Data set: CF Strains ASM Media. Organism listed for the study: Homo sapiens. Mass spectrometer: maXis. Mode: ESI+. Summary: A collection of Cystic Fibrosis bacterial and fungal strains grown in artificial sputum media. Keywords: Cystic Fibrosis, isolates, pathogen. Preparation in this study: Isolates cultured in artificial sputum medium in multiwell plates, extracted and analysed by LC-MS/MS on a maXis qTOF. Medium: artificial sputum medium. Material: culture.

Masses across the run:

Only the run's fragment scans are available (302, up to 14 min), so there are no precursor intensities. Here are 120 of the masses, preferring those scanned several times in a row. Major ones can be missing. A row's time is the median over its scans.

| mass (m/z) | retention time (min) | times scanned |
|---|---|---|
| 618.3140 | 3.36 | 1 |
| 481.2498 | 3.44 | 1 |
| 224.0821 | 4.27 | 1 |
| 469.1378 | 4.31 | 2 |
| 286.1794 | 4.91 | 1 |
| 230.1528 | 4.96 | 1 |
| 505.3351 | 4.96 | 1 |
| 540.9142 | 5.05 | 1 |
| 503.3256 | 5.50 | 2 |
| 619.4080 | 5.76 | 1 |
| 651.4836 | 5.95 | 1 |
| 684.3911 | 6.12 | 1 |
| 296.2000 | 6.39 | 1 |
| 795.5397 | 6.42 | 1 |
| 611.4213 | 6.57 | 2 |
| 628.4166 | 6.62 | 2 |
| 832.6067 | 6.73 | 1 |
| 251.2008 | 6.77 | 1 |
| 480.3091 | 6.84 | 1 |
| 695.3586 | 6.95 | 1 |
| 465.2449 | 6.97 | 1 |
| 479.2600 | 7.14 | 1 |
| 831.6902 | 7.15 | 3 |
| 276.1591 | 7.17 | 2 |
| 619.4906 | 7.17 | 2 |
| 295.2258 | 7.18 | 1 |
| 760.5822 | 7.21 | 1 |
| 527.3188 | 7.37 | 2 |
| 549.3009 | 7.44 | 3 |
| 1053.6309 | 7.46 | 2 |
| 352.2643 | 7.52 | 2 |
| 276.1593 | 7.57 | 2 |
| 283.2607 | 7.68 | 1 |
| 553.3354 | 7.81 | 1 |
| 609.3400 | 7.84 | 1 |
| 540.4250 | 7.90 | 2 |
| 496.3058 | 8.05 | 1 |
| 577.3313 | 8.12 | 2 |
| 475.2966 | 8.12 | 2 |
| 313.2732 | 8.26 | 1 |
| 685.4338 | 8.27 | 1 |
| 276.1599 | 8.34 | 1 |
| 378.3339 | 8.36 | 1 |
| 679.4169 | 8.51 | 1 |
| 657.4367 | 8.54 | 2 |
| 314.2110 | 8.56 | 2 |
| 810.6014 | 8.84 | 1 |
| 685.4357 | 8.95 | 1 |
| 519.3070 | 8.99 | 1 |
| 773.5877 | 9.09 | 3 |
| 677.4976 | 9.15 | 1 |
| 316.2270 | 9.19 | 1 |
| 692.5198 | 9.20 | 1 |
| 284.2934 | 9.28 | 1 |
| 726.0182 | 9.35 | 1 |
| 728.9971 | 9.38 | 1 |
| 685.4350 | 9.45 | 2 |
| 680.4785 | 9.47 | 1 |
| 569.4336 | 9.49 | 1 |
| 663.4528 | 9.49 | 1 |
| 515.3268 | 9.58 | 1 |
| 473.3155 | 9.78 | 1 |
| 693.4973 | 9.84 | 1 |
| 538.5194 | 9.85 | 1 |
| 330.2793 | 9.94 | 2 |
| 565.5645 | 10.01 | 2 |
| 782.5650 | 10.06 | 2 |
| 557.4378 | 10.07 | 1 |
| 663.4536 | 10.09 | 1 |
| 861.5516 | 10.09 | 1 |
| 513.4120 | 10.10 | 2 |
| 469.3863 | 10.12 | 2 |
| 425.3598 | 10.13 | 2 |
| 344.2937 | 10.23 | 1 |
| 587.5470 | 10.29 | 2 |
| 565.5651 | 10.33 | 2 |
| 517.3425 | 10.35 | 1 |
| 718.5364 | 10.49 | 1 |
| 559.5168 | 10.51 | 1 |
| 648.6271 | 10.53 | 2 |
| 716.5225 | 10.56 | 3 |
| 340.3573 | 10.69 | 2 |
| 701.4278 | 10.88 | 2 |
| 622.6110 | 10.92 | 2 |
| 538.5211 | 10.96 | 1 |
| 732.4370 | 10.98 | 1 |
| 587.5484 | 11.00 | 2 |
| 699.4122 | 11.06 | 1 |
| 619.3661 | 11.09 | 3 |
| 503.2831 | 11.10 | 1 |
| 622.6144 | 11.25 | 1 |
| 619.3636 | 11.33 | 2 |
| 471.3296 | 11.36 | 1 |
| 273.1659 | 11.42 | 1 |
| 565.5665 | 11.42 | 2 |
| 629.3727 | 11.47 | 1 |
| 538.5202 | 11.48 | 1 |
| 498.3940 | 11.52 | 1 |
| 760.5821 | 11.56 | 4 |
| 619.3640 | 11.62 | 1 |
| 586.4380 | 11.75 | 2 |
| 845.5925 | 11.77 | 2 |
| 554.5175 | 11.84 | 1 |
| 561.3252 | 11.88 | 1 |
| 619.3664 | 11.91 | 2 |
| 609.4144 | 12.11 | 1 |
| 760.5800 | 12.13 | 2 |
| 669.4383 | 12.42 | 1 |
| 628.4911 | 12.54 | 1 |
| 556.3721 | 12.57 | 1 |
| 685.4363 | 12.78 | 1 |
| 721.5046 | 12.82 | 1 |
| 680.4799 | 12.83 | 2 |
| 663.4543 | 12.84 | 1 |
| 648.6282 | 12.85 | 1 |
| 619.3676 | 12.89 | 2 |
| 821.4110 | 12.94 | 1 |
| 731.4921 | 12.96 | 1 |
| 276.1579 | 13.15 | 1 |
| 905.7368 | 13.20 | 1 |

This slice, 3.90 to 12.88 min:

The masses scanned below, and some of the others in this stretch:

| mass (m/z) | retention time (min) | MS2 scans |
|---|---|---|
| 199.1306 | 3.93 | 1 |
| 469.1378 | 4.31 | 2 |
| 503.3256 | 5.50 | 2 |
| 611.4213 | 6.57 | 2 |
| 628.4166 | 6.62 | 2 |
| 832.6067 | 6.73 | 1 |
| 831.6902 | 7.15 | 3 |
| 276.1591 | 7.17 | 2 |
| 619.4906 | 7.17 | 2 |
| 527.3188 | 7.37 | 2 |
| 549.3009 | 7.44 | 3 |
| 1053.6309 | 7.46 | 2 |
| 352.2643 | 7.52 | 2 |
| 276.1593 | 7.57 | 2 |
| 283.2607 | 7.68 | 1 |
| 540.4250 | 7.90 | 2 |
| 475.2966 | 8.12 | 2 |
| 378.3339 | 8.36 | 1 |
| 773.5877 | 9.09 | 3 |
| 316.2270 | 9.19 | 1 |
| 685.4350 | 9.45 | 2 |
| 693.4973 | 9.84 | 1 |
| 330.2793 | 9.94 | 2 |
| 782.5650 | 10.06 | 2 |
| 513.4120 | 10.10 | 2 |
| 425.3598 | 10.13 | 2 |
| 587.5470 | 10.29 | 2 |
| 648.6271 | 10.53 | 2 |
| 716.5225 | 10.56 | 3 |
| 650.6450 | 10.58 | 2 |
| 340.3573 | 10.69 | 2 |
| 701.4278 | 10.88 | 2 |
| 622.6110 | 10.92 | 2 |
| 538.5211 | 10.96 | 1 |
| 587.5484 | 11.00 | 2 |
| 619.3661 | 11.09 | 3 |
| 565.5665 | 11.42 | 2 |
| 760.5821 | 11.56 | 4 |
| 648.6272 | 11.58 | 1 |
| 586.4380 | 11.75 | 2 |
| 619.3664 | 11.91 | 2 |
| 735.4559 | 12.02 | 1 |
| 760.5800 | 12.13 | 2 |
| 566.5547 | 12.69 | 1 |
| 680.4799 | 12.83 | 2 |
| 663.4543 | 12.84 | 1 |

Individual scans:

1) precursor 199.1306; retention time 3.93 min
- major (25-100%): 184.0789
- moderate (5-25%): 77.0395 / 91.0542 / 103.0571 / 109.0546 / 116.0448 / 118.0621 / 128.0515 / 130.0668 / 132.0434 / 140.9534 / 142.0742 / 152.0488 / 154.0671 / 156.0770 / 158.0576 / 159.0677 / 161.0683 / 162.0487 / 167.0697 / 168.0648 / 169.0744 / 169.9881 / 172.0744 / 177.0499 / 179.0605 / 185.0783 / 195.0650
No formula scored well. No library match.

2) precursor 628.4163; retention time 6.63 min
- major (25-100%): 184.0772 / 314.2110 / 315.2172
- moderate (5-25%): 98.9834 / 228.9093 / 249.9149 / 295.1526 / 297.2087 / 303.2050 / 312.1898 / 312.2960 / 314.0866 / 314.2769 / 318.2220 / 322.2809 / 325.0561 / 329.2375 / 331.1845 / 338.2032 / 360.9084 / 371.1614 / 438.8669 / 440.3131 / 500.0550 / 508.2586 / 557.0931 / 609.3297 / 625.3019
Formula candidates: C30H63NO10P+, score 0.08. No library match.

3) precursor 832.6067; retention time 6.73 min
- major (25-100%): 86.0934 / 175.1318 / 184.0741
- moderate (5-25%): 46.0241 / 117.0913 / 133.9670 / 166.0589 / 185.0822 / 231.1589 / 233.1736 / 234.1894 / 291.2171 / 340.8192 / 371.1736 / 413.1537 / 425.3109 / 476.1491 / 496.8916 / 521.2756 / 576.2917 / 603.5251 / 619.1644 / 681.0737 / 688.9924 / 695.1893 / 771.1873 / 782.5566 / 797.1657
Tentatively the lipid PS 39:1 (C45H86NO10P, [M+H]+). (p = 0.57).
Annotated peaks: 291.2171 = C15H31O5+ | 233.1736 = C12H25O4+ | 231.1589 = C12H23O4+ | 185.0822 = C9H13O4+ | 184.0741 = C5H15NO4P+ | 175.1318 = C9H19O3+ | 117.0913 = C6H13O2+

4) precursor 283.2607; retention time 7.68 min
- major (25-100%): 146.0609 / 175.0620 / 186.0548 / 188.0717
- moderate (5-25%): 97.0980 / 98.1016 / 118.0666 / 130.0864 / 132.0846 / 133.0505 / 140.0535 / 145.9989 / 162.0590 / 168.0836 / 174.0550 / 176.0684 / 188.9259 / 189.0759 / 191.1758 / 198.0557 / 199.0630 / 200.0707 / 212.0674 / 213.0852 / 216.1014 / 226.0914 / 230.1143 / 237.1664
Tentative composition C18H35O2+. This scan alone may not settle the call. Much of the strong signal is not assigned to this ion.

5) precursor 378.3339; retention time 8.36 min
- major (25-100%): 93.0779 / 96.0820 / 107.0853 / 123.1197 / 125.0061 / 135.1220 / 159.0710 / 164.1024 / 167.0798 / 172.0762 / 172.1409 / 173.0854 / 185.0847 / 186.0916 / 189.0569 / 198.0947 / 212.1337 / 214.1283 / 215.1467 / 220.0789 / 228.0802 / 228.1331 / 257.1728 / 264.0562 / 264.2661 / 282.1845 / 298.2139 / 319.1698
By mass alone: 107.0853 C8H11+, 96.0820 C6H10N+. No formula scored well. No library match.

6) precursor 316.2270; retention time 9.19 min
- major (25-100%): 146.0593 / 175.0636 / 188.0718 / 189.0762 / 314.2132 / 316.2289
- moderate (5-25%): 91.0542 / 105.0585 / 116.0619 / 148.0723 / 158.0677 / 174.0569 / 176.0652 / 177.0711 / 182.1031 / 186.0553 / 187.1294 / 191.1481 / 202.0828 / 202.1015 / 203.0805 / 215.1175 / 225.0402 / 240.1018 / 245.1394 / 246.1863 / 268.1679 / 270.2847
Likely formula C20H29NO2 ([M+H]+, ion C20H30NO2+). (p = 0.79). Likely class: Quinolines and derivatives.
Annotated peaks: 316.2289 = C20H30NO2+ precursor | 268.1679 = C18H22NO+ | 246.1863 = C16H24NO+ (loss of C4H6O) | 188.0718 = C11H10NO2+ (loss of C9H20) | 146.0593 = C9H8NO+ (loss of C11H22O) | 91.0542 = C7H7+

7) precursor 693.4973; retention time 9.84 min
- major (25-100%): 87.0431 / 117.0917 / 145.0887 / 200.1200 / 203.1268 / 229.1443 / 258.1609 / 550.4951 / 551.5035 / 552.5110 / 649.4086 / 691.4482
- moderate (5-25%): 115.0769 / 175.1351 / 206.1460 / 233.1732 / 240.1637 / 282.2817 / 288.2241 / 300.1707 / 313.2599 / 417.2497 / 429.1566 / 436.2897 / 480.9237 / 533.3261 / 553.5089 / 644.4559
By mass alone: 87.0431 C4H7O2+. No formula scored well. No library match.

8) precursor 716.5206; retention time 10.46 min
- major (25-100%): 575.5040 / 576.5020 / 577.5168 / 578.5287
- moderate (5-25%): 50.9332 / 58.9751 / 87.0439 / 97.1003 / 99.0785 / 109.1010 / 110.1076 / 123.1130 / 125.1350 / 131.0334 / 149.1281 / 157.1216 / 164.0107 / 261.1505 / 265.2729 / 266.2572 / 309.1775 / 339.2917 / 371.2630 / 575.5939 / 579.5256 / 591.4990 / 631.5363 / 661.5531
phosphatidylethanolamine; PE 34:2; C39H74NO8P; [M+H]+.
Annotated peaks: 591.4990 = C37H67O5+ (loss of C2H8NO3P) | 577.5168 = C37H69O4+ (loss of C2H6NO4P) | 576.5020 = C36H66NO4+ (loss of C3H9O4P) | 575.5040 = C37H67O4+ (loss of C2H8NO4P) | 261.1505 = C16H21O3+ | 164.0107 = C4H7NO4P+ | 157.1216 = C9H17O2+ | 131.0334 = C5H7O4+ | 109.1010 = C8H13+ | 97.1003 = C7H13+ | 87.0439 = C4H7O2+

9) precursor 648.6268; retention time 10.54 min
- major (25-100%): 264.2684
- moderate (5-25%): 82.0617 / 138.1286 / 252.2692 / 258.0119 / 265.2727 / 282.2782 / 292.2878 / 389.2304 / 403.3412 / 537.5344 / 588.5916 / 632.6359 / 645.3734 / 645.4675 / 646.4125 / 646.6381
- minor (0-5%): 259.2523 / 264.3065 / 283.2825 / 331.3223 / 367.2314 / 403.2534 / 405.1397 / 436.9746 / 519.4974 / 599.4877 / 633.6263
[M+H]+ of Cer 18:1;O2/24:1, C42H81NO3 (rule-based lipid annotation).
Annotated peaks: 331.3223 = C20H43O3+ | 282.2782 = C18H36NO+ | 264.2684 = C18H34N+ | 252.2692 = C17H34N+ | 138.1286 = C9H16N+

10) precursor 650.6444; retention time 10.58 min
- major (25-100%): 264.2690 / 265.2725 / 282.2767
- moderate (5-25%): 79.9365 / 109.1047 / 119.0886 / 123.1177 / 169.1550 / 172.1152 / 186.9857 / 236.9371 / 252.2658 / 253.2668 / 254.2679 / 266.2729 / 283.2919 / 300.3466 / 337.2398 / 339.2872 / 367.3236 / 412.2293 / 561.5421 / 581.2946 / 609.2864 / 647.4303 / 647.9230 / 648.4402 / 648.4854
Fragments are those of a ceramide. Mass fits Cer 18:1;O2/24:0, C42H83NO3, as [M+H]+.
Annotated peaks: 367.3236 = C23H43O3+ | 339.2872 = C21H39O3+ | 264.2690 = C18H34N+ | 123.1177 = C9H15+

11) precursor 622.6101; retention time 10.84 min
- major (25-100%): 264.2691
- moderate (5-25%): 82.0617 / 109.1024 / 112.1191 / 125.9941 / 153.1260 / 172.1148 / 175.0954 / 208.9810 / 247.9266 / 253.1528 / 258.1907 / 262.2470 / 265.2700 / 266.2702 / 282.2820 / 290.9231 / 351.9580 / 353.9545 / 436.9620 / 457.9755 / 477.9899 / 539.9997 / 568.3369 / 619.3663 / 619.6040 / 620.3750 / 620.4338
ceramide; Cer 18:1;O2/22:0; C40H79NO3; [M+H]+.
Annotated peaks: 264.2691 = C18H34N+ | 109.1024 = C8H13+

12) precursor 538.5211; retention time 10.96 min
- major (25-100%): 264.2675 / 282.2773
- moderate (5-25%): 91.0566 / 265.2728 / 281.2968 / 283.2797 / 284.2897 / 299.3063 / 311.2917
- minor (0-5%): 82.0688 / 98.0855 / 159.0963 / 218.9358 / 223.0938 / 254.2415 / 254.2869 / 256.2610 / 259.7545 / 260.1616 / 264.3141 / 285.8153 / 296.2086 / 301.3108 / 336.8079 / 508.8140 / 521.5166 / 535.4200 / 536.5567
Cer 18:1;O2/16:0, C34H67NO3, [M+H]+; ceramide by its class-specific fragments. Double-bond positions are not determined.
Annotated peaks: 282.2773 = C18H36NO+ | 264.2675 = C18H34N+

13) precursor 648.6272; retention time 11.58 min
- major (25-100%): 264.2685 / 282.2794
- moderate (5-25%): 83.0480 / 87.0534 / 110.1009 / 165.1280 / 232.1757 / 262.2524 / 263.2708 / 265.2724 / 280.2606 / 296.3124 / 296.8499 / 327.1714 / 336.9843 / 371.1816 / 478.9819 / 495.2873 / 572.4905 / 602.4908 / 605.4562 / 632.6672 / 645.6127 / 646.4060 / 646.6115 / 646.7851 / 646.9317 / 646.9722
Lipid: Cer 18:1;O2/24:1 (C42H81NO3, [M+H]+).
Annotated peaks: 282.2794 = C18H36NO+ | 264.2685 = C18H34N+ | 262.2524 = C18H32N+ | 165.1280 = C11H17O+ | 83.0480 = C5H7O+

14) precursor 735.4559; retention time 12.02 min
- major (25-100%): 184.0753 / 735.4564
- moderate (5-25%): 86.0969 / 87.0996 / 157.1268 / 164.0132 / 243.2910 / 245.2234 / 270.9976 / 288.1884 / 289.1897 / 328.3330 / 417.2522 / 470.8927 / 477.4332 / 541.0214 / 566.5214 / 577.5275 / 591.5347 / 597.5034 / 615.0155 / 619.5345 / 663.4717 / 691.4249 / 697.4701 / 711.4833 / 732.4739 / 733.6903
By mass alone: 86.0969 C5H12N+. No formula scored well. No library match.

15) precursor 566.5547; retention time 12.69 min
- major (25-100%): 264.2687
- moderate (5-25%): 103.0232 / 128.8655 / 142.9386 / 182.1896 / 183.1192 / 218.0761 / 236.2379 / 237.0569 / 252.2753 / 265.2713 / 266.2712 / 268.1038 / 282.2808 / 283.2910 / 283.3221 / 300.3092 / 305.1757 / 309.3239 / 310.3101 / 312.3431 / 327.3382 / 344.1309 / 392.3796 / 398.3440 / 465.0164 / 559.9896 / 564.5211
Likely the lipid Cer 36:1;O2 (C36H71NO3, [M+H]+). (p = 0.74).
Annotated peaks: 310.3101 = C20H40NO+ | 282.2808 = C18H36NO+ | 264.2687 = C18H34N+ | 236.2379 = C16H30N+ | 182.1896 = C12H24N+

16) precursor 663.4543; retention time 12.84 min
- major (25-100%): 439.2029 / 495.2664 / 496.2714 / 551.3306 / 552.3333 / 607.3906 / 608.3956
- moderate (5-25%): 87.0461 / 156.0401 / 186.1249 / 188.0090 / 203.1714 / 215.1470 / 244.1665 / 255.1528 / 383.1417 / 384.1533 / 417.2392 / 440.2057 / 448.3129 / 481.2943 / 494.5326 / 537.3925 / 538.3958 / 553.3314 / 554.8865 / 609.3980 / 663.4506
[M+H]+ of C42H63O4P. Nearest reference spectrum Tris(2,4-di-tert-butylphenyl)phosphate, c1(OP(=O)(Oc2ccc(C(C)(C)C)cc2C(C)(C)C)Oc2ccc(C(C)(C)C)cc2C(C)(C)C)ccc(C(C)(C)C)cc1C(C)(C)C; the fit is partial, so an isomer is as likely. Compound class: Organic acids and derivatives / Organic phosphoric acids and derivatives.
Annotated peaks: 607.3906 = C38H56O4P+ (loss of C4H8) | 551.3306 = C34H48O4P+ (loss of C8H16) | 495.2664 = C30H40O4P+ (loss of C12H24) | 439.2029 = C26H32O4P+ | 383.1417 = C22H24O4P+

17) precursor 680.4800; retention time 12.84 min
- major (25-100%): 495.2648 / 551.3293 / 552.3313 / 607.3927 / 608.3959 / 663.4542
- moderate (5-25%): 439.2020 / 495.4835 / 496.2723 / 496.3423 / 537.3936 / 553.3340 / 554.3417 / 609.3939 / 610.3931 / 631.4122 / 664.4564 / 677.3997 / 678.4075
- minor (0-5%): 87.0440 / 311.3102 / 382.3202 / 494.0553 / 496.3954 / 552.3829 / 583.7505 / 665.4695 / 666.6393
Appears at about the same time as scan 16, and together they fit one molecule, C42H63O4P, as [M+H]+ there and [M+NH4]+ here. Likely Tris(2,4-di-tert-butylphenyl)phosphate, CC(C)(C)c1ccc(OP(=O)(Oc2ccc(C(C)(C)C)cc2C(C)(C)C)Oc2ccc(C(C)(C)C)cc2C(C)(C)C)c(C(C)(C)C)c1 (C42H63O4P, [M+NH4]+). (p = 0.81). Likely class: Organic phosphoric acids and derivatives.
Annotated peaks: 663.4542 = C42H64O4P+ (loss of NH3) | 607.3927 = C38H56O4P+ (loss of C4H11N) | 554.3417 = C33H49NO4P+ (loss of C9H18) | 551.3293 = C34H48O4P+ (loss of C8H19N) | 495.2648 = C30H40O4P+ (loss of C12H27N) | 439.2020 = C26H32O4P+
Chance of each structure for C42H63O4P [M+NH4]+: Tris(2,4-di-tert-butylphenyl)phosphate, CC(C)(C)c1ccc(OP(=O)(Oc2ccc(C(C)(C)C)cc2C(C)(C)C)Oc2ccc(C(C)(C)C)cc2C(C)(C)C)c(C(C)(C)C)c1 0.81 | something else 0.19

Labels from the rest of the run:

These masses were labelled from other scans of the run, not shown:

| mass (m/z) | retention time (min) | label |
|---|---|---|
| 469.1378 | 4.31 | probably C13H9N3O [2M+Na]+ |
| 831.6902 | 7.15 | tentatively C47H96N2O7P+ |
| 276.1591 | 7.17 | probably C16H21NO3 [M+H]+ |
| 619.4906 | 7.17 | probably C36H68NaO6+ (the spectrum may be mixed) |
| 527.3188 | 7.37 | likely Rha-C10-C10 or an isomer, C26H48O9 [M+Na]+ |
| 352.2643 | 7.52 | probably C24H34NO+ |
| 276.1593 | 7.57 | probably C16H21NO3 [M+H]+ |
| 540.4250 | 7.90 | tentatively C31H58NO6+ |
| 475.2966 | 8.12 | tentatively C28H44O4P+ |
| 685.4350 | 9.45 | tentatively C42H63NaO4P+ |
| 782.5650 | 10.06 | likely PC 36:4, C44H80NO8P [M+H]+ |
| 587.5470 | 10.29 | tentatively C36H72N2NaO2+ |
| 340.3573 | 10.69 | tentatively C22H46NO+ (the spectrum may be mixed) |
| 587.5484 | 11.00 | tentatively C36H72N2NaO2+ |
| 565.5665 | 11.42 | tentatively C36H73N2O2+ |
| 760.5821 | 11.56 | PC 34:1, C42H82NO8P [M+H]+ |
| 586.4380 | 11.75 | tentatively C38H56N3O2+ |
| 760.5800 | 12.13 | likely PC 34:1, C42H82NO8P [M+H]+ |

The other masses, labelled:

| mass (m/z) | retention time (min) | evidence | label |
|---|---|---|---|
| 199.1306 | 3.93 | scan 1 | unknown |
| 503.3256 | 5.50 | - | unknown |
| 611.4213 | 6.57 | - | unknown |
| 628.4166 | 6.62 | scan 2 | unknown |
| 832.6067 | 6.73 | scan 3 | tentatively PS 39:1, C45H86NO10P [M+H]+ |
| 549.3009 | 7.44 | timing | probably [M+2Na-H]+ of the molecule that gives 527.3188 (likely Rha-C10-C10 or an isomer) |
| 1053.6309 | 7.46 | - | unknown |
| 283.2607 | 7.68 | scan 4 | tentatively C18H35O2+ (the spectrum may be mixed) |
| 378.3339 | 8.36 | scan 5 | unknown |
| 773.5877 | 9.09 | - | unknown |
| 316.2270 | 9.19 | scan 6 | probably C20H29NO2 [M+H]+ |
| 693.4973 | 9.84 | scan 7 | unknown |
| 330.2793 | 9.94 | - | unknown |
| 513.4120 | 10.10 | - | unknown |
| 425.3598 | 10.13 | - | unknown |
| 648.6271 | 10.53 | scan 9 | Cer 18:1;O2/24:1, C42H81NO3 [M+H]+ |
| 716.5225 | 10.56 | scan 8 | PE 34:2, C39H74NO8P [M+H]+ |
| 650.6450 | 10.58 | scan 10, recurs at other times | Cer 18:1;O2/24:0, C42H83NO3 [M+H]+ (perhaps background, or a peak's tail) |
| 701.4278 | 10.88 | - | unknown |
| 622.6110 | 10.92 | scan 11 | Cer 18:1;O2/22:0, C40H79NO3 [M+H]+ |
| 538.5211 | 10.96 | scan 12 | Cer 18:1;O2/16:0, C34H67NO3 [M+H]+ |
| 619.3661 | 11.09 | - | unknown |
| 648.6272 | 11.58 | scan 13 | Cer 18:1;O2/24:1, C42H81NO3 [M+H]+ |
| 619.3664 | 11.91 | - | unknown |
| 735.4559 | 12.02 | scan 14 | unknown |
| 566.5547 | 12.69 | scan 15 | likely Cer 36:1;O2, C36H71NO3 [M+H]+ |
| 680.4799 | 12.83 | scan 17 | likely Tris(2,4-di-tert-butylphenyl)phosphate, C42H63O4P [M+NH4]+, usually a lab contaminant |
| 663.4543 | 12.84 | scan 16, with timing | probably [M+H]+ of the molecule that gives 680.4799 (likely Tris(2,4-di-tert-butylphenyl)phosphate), usually a lab contaminant |

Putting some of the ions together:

- At 7.37 min, 2 masses probably come from one molecule, likely Rha-C10-C10 or an isomer (C26H48O9): 527.3188 [M+Na]+ and 549.3009 [M+2Na-H]+.
- At 12.83 min, 2 masses probably come from one molecule, likely Tris(2,4-di-tert-butylphenyl)phosphate (C42H63O4P), usually a lab contaminant: 680.4799 [M+NH4]+ and 663.4543 [M+H]+.